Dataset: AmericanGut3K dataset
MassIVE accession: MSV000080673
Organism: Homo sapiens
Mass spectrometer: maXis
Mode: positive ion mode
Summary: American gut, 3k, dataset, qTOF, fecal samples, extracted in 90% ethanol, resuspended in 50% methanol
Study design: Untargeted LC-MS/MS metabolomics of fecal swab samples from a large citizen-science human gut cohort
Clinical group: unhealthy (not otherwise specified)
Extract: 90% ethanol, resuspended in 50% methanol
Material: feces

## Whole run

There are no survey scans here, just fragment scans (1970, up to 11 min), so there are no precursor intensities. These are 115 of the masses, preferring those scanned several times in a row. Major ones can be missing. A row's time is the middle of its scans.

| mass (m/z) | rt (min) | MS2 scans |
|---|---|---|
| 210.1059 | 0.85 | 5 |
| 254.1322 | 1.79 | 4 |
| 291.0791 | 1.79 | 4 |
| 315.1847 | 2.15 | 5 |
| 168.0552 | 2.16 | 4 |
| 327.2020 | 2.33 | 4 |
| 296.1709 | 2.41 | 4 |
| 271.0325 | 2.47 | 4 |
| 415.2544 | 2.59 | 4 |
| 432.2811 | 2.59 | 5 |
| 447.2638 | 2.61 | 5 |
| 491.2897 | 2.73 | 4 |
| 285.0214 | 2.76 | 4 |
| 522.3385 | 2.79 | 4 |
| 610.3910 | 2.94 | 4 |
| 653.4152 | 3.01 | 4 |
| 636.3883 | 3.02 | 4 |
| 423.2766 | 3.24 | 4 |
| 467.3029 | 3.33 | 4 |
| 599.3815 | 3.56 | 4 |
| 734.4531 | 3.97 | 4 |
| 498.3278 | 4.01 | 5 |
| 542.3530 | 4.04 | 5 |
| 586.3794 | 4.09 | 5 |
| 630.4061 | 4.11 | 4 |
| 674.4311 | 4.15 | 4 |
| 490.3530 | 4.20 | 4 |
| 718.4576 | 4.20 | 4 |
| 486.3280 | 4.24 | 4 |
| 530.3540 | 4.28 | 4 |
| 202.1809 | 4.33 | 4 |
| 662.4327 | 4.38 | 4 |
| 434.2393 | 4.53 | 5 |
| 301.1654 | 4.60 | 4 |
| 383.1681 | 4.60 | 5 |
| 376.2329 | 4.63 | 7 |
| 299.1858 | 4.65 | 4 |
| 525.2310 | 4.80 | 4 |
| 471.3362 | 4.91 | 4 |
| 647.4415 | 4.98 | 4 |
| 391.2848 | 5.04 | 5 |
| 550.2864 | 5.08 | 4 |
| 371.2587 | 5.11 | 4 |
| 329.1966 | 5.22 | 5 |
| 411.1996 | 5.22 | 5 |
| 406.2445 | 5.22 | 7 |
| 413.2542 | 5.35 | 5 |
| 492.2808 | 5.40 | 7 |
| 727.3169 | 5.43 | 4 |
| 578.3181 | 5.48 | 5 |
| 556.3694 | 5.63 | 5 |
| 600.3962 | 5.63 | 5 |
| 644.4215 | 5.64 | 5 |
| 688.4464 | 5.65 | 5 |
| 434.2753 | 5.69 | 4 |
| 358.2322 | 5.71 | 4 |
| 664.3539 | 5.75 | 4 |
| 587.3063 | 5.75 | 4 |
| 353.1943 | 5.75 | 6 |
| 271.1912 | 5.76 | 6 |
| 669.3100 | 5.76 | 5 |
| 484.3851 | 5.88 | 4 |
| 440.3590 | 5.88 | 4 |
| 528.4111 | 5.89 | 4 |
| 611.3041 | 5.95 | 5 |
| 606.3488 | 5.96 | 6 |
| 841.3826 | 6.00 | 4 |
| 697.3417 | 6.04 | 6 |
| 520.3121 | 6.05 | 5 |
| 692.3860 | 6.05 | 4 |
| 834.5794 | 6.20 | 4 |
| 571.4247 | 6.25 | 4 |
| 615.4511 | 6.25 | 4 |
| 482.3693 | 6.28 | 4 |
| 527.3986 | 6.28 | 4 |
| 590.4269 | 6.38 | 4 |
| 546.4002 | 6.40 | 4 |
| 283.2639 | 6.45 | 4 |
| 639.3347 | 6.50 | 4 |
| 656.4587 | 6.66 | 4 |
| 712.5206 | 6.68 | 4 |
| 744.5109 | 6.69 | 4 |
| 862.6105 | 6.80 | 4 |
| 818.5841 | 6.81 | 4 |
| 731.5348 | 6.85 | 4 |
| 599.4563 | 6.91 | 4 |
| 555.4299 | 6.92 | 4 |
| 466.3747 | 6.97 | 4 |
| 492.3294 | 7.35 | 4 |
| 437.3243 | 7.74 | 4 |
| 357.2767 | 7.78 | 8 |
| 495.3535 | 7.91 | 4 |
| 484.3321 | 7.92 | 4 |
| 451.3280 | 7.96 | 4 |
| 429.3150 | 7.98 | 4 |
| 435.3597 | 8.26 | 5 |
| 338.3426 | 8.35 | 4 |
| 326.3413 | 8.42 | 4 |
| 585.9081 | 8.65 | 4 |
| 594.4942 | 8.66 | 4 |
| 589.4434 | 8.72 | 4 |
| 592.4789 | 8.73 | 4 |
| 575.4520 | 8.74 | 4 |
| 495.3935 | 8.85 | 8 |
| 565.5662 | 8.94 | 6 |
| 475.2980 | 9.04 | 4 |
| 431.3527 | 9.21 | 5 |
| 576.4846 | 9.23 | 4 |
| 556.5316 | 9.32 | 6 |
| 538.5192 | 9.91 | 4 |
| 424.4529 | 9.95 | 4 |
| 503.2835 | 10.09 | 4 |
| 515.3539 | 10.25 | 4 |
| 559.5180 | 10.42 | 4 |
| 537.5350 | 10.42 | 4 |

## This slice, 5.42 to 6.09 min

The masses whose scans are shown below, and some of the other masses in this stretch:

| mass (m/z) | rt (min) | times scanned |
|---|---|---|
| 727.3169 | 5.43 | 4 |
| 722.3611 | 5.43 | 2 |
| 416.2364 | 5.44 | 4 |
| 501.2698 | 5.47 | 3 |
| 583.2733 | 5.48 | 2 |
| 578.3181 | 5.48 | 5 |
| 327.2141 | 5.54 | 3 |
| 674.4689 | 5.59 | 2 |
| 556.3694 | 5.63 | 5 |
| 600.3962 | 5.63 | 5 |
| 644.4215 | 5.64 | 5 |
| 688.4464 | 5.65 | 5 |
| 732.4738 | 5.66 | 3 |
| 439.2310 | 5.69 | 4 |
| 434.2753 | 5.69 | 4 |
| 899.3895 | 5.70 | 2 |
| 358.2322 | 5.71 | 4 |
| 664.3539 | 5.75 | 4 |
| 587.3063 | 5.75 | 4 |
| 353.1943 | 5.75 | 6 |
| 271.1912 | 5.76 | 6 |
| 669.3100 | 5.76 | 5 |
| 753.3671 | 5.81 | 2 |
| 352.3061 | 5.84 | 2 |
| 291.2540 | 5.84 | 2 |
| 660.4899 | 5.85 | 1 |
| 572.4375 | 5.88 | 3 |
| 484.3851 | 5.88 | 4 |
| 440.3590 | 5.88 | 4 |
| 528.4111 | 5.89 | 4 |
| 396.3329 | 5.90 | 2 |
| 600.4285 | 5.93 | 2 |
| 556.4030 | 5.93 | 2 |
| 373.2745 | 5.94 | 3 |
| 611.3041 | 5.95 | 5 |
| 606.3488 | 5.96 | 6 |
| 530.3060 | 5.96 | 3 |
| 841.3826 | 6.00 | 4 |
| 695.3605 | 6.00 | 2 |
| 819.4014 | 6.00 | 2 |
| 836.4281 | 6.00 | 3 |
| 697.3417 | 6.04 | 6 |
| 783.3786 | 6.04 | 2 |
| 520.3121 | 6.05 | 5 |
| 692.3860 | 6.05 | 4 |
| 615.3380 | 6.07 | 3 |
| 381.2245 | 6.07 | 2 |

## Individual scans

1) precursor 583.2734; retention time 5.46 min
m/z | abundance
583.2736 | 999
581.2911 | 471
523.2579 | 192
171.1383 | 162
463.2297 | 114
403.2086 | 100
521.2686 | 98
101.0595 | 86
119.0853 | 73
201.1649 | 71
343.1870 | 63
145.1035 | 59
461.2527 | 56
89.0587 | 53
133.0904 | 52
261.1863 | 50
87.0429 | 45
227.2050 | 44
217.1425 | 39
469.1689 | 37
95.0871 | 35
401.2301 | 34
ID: Best ion formula, uncertain: C27H44NaO12+. This scan alone may not settle the call.

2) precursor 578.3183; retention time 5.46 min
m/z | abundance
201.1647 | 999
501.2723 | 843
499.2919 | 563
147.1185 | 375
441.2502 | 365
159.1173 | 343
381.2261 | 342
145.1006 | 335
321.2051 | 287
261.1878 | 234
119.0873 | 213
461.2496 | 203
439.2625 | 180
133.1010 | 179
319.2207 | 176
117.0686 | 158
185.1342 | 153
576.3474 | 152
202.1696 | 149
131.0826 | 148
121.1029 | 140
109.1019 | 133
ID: Best ion formula, uncertain: C27H48NO12+.
Peak assignments: 109.1019 = C8H13+; 117.0686 = C9H9+; 145.1006 = C11H13+; 159.1173 = C12H15+; 201.1647 = C15H21+; 321.2051 = C19H29O4+; 381.2261 = C21H33O6+ loss of C6H15NO6; 461.2496 = C26H37O7+; 499.2919 = C26H43O9+ loss of CH5NO3

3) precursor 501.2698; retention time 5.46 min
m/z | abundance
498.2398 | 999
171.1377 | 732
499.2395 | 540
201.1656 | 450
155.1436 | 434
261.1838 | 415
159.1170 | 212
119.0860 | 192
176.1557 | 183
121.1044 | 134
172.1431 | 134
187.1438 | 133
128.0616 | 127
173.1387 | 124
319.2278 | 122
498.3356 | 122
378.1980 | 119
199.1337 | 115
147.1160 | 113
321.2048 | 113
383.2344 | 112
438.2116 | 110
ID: Best ion formula, uncertain: C25H41O10+. This scan alone may not settle the call.

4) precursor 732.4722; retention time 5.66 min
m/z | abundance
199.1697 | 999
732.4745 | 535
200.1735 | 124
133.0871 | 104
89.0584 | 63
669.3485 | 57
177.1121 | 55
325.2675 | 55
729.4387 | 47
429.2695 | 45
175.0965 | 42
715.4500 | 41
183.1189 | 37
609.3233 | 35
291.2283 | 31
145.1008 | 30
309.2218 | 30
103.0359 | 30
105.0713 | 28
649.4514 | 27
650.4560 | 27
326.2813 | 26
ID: Likely formula C34H66O15 ([M+NH4]+, ion C34H70NO15+). Class: Carboxylic acids and derivatives.
Candidates for C34H66O15 [M+NH4]+, with the chance of each: CCCCCCCCCC(=O)OCCOCCOCCOCCOCCOCCOCCOCCOCCOCCOCCOCC(=O)O: 52%; CCCCCCCCCC(=O)OCCOC(=O)COCCOCCOCCOCCOCCOCCOCCOCCOCCOCCO (in silico): 4%; not listed: 44%
Peak assignments: 175.0965 = C8H15O4+; 199.1697 = C12H23O2+; 429.2695 = C19H41O10+; 715.4500 = C34H67O15+ loss of NH3; 732.4745 = precursor

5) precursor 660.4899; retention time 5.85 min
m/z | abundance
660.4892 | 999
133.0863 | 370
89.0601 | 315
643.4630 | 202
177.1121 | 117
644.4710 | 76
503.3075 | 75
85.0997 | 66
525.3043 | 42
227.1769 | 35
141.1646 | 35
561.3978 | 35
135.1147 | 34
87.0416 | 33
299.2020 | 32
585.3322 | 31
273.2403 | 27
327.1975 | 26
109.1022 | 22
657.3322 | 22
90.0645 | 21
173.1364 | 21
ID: Likely formula C32H66O12 ([M+NH4]+, ion C32H70NO12+). Class: Organooxygen compounds.
Candidates for C32H66O12 [M+NH4]+, with the chance of each: CCCCCCCCCCOCCOCCOCCOCCOCCOCCOCCOCCOCCOCCOCCO: 44%; not listed: 56%
Peak assignments: 89.0601 = C4H9O2+; 273.2403 = C16H33O3+; 503.3075 = C22H47O12+ loss of C10H23N; 561.3978 = C30H57O9+; 643.4630 = C32H67O12+ loss of NH3; 660.4892 = precursor

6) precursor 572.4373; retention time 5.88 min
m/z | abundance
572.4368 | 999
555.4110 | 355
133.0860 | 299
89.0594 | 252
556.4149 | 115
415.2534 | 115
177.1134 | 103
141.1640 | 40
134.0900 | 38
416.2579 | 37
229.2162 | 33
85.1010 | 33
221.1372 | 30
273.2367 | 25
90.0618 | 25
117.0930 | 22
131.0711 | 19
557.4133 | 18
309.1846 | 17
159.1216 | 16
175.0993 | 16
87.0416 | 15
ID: Composition C28H62NO10+; not identified further.
Peak assignments: 85.1010 = C6H13+; 89.0594 = C4H9O2+; 141.1640 = C10H21+; 221.1372 = C10H21O5+; 229.2162 = C14H29O2+; 415.2534 = C18H39O10+ loss of C10H23N; 555.4110 = C28H59O10+ loss of NH3; 572.4368 = precursor

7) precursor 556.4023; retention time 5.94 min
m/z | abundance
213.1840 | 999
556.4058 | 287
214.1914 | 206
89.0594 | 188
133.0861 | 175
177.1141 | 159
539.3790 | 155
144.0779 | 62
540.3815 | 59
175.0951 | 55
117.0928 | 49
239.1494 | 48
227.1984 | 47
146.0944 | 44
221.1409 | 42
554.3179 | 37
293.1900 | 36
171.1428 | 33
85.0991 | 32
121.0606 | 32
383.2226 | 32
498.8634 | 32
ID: Likely formula C27H54O10 ([M+NH4]+, ion C27H58NO10+).
Candidates for C27H54O10 [M+NH4]+, with the chance of each: CCCCCCCCCCC(=O)OCCOCCOCCOCCOCCOCCOCCOCCO (in silico): 18%; not listed: 82%
Peak assignments: 89.0594 = C4H9O2+; 175.0951 = C8H15O4+; 213.1840 = C13H25O2+; 239.1494 = C10H23O6+; 539.3790 = C27H55O10+ loss of NH3; 556.4058 = precursor

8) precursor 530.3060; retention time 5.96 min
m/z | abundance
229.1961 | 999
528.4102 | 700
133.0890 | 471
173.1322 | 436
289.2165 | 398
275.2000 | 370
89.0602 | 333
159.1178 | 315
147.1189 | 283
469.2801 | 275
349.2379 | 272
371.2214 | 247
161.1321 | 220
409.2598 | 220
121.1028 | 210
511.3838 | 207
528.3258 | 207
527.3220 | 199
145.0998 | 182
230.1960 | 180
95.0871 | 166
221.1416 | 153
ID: By mass alone: 173.1322 C13H17+, 161.1321 C12H17+, 89.0602 C4H9O2+. Possible markers: 89.0602 (polyethylene glycol unit).

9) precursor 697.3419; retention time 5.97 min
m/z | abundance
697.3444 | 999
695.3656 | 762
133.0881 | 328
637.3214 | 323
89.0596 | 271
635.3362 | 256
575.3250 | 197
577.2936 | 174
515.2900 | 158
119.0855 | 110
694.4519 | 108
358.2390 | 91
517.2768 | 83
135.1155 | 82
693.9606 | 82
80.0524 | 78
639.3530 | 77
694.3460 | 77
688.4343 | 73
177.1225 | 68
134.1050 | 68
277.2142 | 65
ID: Neutral losses: C2H4O2 to 637.3214, C6H12O6 to 517.2768. By mass alone: 119.0855 C9H11+, 89.0596 C4H9O2+. Possible markers: 89.0596 (polyethylene glycol unit).

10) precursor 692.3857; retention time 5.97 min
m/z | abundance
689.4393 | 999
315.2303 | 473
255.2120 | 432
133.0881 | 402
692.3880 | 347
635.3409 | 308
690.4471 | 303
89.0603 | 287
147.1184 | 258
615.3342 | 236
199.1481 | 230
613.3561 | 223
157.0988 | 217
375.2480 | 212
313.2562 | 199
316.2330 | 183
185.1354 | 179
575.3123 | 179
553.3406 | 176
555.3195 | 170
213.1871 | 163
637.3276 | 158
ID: Best ion formula, uncertain: C33H58NO14+. This scan alone may not settle the call.

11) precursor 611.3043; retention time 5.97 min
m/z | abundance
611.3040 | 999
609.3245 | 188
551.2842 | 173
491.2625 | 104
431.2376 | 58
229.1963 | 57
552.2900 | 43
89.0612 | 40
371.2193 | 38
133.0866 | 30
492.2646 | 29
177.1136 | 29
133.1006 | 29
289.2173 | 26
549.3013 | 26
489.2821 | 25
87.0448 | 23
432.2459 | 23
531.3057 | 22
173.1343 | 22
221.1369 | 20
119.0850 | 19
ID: Best ion formula, uncertain: C29H48NaO12+. This scan alone may not settle the call.
Peak assignments: 87.0448 = C4H7O2+; 119.0850 = C9H11+; 221.1369 = C10H21O5+; 289.2173 = C19H29O2+; 371.2193 = C21H32NaO4+; 431.2376 = C23H36NaO6+ loss of C6H12O6; 432.2459 = C23H37NaO6+•; 549.3013 = C28H46NaO9+ loss of CH2O3; 611.3040 = precursor

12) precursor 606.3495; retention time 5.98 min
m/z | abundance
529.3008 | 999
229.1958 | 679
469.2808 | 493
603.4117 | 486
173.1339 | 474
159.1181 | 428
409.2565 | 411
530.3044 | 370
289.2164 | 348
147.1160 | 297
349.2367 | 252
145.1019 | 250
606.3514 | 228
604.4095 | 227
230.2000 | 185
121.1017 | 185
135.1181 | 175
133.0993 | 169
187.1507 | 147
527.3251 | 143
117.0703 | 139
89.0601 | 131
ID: Composition C29H52NO12+; not identified further. This scan alone may not settle the call.
Peak assignments: 89.0601 = C4H9O2+; 117.0703 = C9H9+; 121.1017 = C9H13+; 145.1019 = C11H13+; 147.1160 = C11H15+; 229.1958 = C17H25+; 289.2164 = C19H29O2+; 349.2367 = C21H33O4+; 409.2565 = C23H37O6+ loss of C6H15NO6; 529.3008 = C27H45O10+ loss of C2H7NO2; 606.3514 = precursor

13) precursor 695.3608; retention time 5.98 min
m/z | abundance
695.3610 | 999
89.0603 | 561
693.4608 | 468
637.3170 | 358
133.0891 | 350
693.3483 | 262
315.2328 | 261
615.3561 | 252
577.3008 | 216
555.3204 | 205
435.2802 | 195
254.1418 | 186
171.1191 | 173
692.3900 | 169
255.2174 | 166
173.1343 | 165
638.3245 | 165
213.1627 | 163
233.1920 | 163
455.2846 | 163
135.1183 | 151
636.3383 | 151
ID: Best ion formula, uncertain: C34H56NaO13+. This scan alone may not settle the call.

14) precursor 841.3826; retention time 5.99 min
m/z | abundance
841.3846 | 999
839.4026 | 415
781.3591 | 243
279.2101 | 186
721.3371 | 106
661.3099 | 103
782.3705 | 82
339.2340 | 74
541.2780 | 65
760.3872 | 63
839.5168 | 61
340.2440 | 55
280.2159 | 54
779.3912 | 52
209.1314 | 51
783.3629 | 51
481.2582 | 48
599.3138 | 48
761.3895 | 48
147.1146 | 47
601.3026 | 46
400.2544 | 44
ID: Best ion formula, uncertain: C41H54N8NaO10+. This scan alone may not settle the call.
Peak assignments: 209.1314 = C16H17+; 279.2101 = C21H27+; 781.3591 = C39H50N8NaO8+ loss of C2H4O2; 841.3846 = precursor

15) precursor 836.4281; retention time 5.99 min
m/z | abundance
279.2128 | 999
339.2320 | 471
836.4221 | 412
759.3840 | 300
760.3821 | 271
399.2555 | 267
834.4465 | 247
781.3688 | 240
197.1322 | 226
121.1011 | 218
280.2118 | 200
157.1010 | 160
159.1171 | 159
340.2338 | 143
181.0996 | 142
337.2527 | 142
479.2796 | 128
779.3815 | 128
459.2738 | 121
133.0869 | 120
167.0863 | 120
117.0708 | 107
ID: Best ion formula, uncertain: C39H66NO18+. Another ion of the same compound would help confirm this.
Peak assignments: 121.1011 = C9H13+; 157.1010 = C12H13+; 159.1171 = C12H15+; 181.0996 = C14H13+; 197.1322 = C15H17+; 280.2118 = C13H30NO5+; 337.2527 = C24H33O+; 339.2320 = C23H31O2+; 459.2738 = C27H39O6+; 759.3840 = C33H61NO18+•; 760.3821 = C37H60O16+•; 781.3688 = C35H59NO18+•; 836.4221 = precursor

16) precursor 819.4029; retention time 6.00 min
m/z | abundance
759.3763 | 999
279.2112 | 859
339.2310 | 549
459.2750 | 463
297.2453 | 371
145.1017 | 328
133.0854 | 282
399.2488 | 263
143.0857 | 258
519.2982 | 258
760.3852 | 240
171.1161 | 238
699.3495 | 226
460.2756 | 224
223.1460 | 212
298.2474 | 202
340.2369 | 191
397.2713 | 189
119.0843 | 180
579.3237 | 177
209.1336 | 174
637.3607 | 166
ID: Best ion formula, uncertain: C39H63O18+. This scan alone may not settle the call.
Peak assignments: 119.0843 = C9H11+; 143.0857 = C11H11+; 145.1017 = C11H13+; 171.1161 = C13H15+; 279.2112 = C21H27+; 339.2310 = C23H31O2+; 397.2713 = C26H37O3+; 459.2750 = C27H39O6+; 519.2982 = C22H47O13+; 579.3237 = C24H51O15+; 759.3763 = C37H59O16+ loss of C2H4O2; 760.3852 = C37H60O16+•

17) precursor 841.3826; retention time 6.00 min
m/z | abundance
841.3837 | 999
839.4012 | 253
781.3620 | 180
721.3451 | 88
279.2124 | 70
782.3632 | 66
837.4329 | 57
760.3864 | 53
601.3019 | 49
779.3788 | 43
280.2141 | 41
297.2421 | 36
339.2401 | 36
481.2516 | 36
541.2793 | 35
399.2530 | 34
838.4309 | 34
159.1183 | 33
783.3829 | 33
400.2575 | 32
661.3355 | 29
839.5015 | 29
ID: Best ion formula, uncertain: C41H54N8NaO10+. This scan alone may not settle the call.
Peak assignments: 279.2124 = C10H27N6O3+; 297.2421 = C18H33O3+; 781.3620 = C39H50N8NaO8+ loss of C2H4O2; 841.3837 = precursor

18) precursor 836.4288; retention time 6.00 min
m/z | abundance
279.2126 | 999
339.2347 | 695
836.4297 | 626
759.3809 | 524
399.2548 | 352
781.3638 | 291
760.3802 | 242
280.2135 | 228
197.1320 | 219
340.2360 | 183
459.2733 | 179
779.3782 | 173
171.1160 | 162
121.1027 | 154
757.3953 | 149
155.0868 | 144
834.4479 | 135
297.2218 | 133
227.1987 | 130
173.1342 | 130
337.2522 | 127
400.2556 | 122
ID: Best ion formula, uncertain: C39H66NO18+. Another ion of the same compound would help confirm this.

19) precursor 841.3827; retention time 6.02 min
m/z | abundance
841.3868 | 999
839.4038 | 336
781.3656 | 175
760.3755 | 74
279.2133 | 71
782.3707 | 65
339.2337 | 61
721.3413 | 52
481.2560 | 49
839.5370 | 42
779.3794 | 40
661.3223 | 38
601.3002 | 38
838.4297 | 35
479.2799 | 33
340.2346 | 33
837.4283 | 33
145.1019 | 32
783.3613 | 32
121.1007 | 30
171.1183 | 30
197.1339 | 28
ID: Best ion formula, uncertain: C41H54N8NaO10+. This scan alone may not settle the call.

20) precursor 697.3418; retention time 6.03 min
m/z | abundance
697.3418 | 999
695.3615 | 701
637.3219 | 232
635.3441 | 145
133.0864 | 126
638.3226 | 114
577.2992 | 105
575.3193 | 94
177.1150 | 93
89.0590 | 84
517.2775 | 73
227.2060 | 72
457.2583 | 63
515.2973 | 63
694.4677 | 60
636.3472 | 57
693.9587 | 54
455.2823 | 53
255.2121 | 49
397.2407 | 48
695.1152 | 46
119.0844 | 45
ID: Best ion formula, uncertain: C33H54NaO14+. This scan alone may not settle the call.

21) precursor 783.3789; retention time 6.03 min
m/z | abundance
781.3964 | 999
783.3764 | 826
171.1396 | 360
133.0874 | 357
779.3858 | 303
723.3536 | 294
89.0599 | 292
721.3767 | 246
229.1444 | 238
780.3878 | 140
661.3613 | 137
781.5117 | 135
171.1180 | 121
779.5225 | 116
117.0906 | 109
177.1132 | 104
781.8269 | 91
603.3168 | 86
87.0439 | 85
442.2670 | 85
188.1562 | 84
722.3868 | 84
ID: Neutral losses: C2H4O2 to 723.3536. By mass alone: 89.0599 C4H9O2+, 87.0439 C4H7O2+. Possible markers: 89.0599 (polyethylene glycol unit).

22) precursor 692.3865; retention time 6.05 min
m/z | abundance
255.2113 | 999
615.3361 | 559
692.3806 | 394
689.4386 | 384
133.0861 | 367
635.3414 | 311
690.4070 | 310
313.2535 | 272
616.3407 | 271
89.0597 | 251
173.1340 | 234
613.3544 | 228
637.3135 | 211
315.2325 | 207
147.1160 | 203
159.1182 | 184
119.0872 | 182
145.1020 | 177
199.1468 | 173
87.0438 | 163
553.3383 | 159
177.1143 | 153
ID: Best ion formula, uncertain: C33H58NO14+. This scan alone may not settle the call.
Peak assignments: 87.0438 = C4H7O2+; 89.0597 = C4H9O2+; 147.1160 = C11H15+; 199.1468 = C15H19+; 255.2113 = C19H27+; 313.2535 = C22H33O+; 315.2325 = C21H31O2+; 553.3383 = C30H49O9+ loss of C3H9NO5; 613.3544 = C32H53O11+ loss of CH5NO3; 615.3361 = C31H51O12+ loss of C2H7NO2; 692.3806 = precursor

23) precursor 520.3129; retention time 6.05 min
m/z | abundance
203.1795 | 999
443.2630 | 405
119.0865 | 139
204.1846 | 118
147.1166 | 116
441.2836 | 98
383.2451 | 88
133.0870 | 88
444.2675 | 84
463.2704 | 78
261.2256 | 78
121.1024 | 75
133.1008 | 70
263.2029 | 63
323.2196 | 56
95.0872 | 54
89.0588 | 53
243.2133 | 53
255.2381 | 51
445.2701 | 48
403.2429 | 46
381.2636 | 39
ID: Composition C25H46NO10+; not identified further. This scan alone may not settle the call.
Peak assignments: 89.0588 = C4H9O2+; 147.1166 = C11H15+; 203.1795 = C15H23+; 323.2196 = C19H31O4+ loss of C6H15NO6; 441.2836 = C24H41O7+ loss of CH5NO3; 443.2630 = C23H39O8+ loss of C2H7NO2

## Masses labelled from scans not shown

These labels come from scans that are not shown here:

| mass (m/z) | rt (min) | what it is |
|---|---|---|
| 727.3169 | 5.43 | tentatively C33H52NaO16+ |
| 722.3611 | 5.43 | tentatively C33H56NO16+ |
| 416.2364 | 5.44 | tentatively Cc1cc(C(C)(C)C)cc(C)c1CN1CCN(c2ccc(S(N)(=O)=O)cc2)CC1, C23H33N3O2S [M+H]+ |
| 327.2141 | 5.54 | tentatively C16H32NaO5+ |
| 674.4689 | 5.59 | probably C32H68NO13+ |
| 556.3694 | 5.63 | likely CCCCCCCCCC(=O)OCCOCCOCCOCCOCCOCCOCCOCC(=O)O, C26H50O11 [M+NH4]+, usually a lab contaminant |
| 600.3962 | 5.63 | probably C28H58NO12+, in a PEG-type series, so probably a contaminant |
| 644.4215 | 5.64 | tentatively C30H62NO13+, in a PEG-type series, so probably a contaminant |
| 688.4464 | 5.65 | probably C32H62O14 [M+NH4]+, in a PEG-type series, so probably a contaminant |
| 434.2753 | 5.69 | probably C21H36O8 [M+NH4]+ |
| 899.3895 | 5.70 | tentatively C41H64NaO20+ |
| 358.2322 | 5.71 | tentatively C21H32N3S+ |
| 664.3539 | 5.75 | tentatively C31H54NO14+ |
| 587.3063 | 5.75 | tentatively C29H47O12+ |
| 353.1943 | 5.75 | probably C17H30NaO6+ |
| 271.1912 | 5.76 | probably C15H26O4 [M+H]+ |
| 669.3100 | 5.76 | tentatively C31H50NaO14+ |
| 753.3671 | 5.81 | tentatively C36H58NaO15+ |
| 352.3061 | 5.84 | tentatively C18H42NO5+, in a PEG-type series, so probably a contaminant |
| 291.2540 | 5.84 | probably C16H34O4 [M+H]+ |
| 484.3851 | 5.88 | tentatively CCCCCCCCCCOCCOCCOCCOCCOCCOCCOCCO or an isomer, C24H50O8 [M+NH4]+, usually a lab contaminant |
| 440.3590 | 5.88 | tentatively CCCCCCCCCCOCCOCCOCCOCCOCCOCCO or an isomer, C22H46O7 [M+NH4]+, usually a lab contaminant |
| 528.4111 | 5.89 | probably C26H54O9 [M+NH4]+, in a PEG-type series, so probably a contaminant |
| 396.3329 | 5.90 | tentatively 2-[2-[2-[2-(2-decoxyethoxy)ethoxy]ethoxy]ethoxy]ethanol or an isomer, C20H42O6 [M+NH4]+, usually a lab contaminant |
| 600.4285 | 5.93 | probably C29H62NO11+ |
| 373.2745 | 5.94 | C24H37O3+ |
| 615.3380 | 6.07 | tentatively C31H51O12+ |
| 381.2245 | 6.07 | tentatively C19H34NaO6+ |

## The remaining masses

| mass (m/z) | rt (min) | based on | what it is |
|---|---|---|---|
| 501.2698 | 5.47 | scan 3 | tentatively C25H41O10+ |
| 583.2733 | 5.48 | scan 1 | tentatively C27H44NaO12+ |
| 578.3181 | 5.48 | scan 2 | tentatively C27H48NO12+ |
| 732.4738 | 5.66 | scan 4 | probably C34H66O15 [M+NH4]+, in a PEG-type series, so probably a contaminant |
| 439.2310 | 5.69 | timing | probably [M+Na]+ of the molecule that gives 434.2753 (C21H36O8) |
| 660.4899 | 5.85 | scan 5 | probably C32H66O12 [M+NH4]+ |
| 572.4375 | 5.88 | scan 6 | C28H62NO10+, in a PEG-type series, so probably a contaminant |
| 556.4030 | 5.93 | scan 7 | probably C27H54O10 [M+NH4]+ |
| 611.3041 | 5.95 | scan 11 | tentatively C29H48NaO12+ |
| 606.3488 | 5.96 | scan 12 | probably C29H52NO12+ |
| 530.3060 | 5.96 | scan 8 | unknown |
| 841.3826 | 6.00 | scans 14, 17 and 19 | tentatively C41H54N8NaO10+ |
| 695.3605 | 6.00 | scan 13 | tentatively C34H56NaO13+ |
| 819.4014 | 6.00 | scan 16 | tentatively C39H63O18+ |
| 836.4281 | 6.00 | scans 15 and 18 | tentatively C39H66NO18+ |
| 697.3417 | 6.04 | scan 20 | tentatively C33H54NaO14+ |
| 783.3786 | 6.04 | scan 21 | unknown |
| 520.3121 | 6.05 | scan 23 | probably C25H46NO10+ |
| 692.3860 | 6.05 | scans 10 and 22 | tentatively C33H58NO14+ |

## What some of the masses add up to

- At 5.69 min, 2 masses probably come from one molecule, C21H36O8: 434.2753 [M+NH4]+ and 439.2310 [M+Na]+.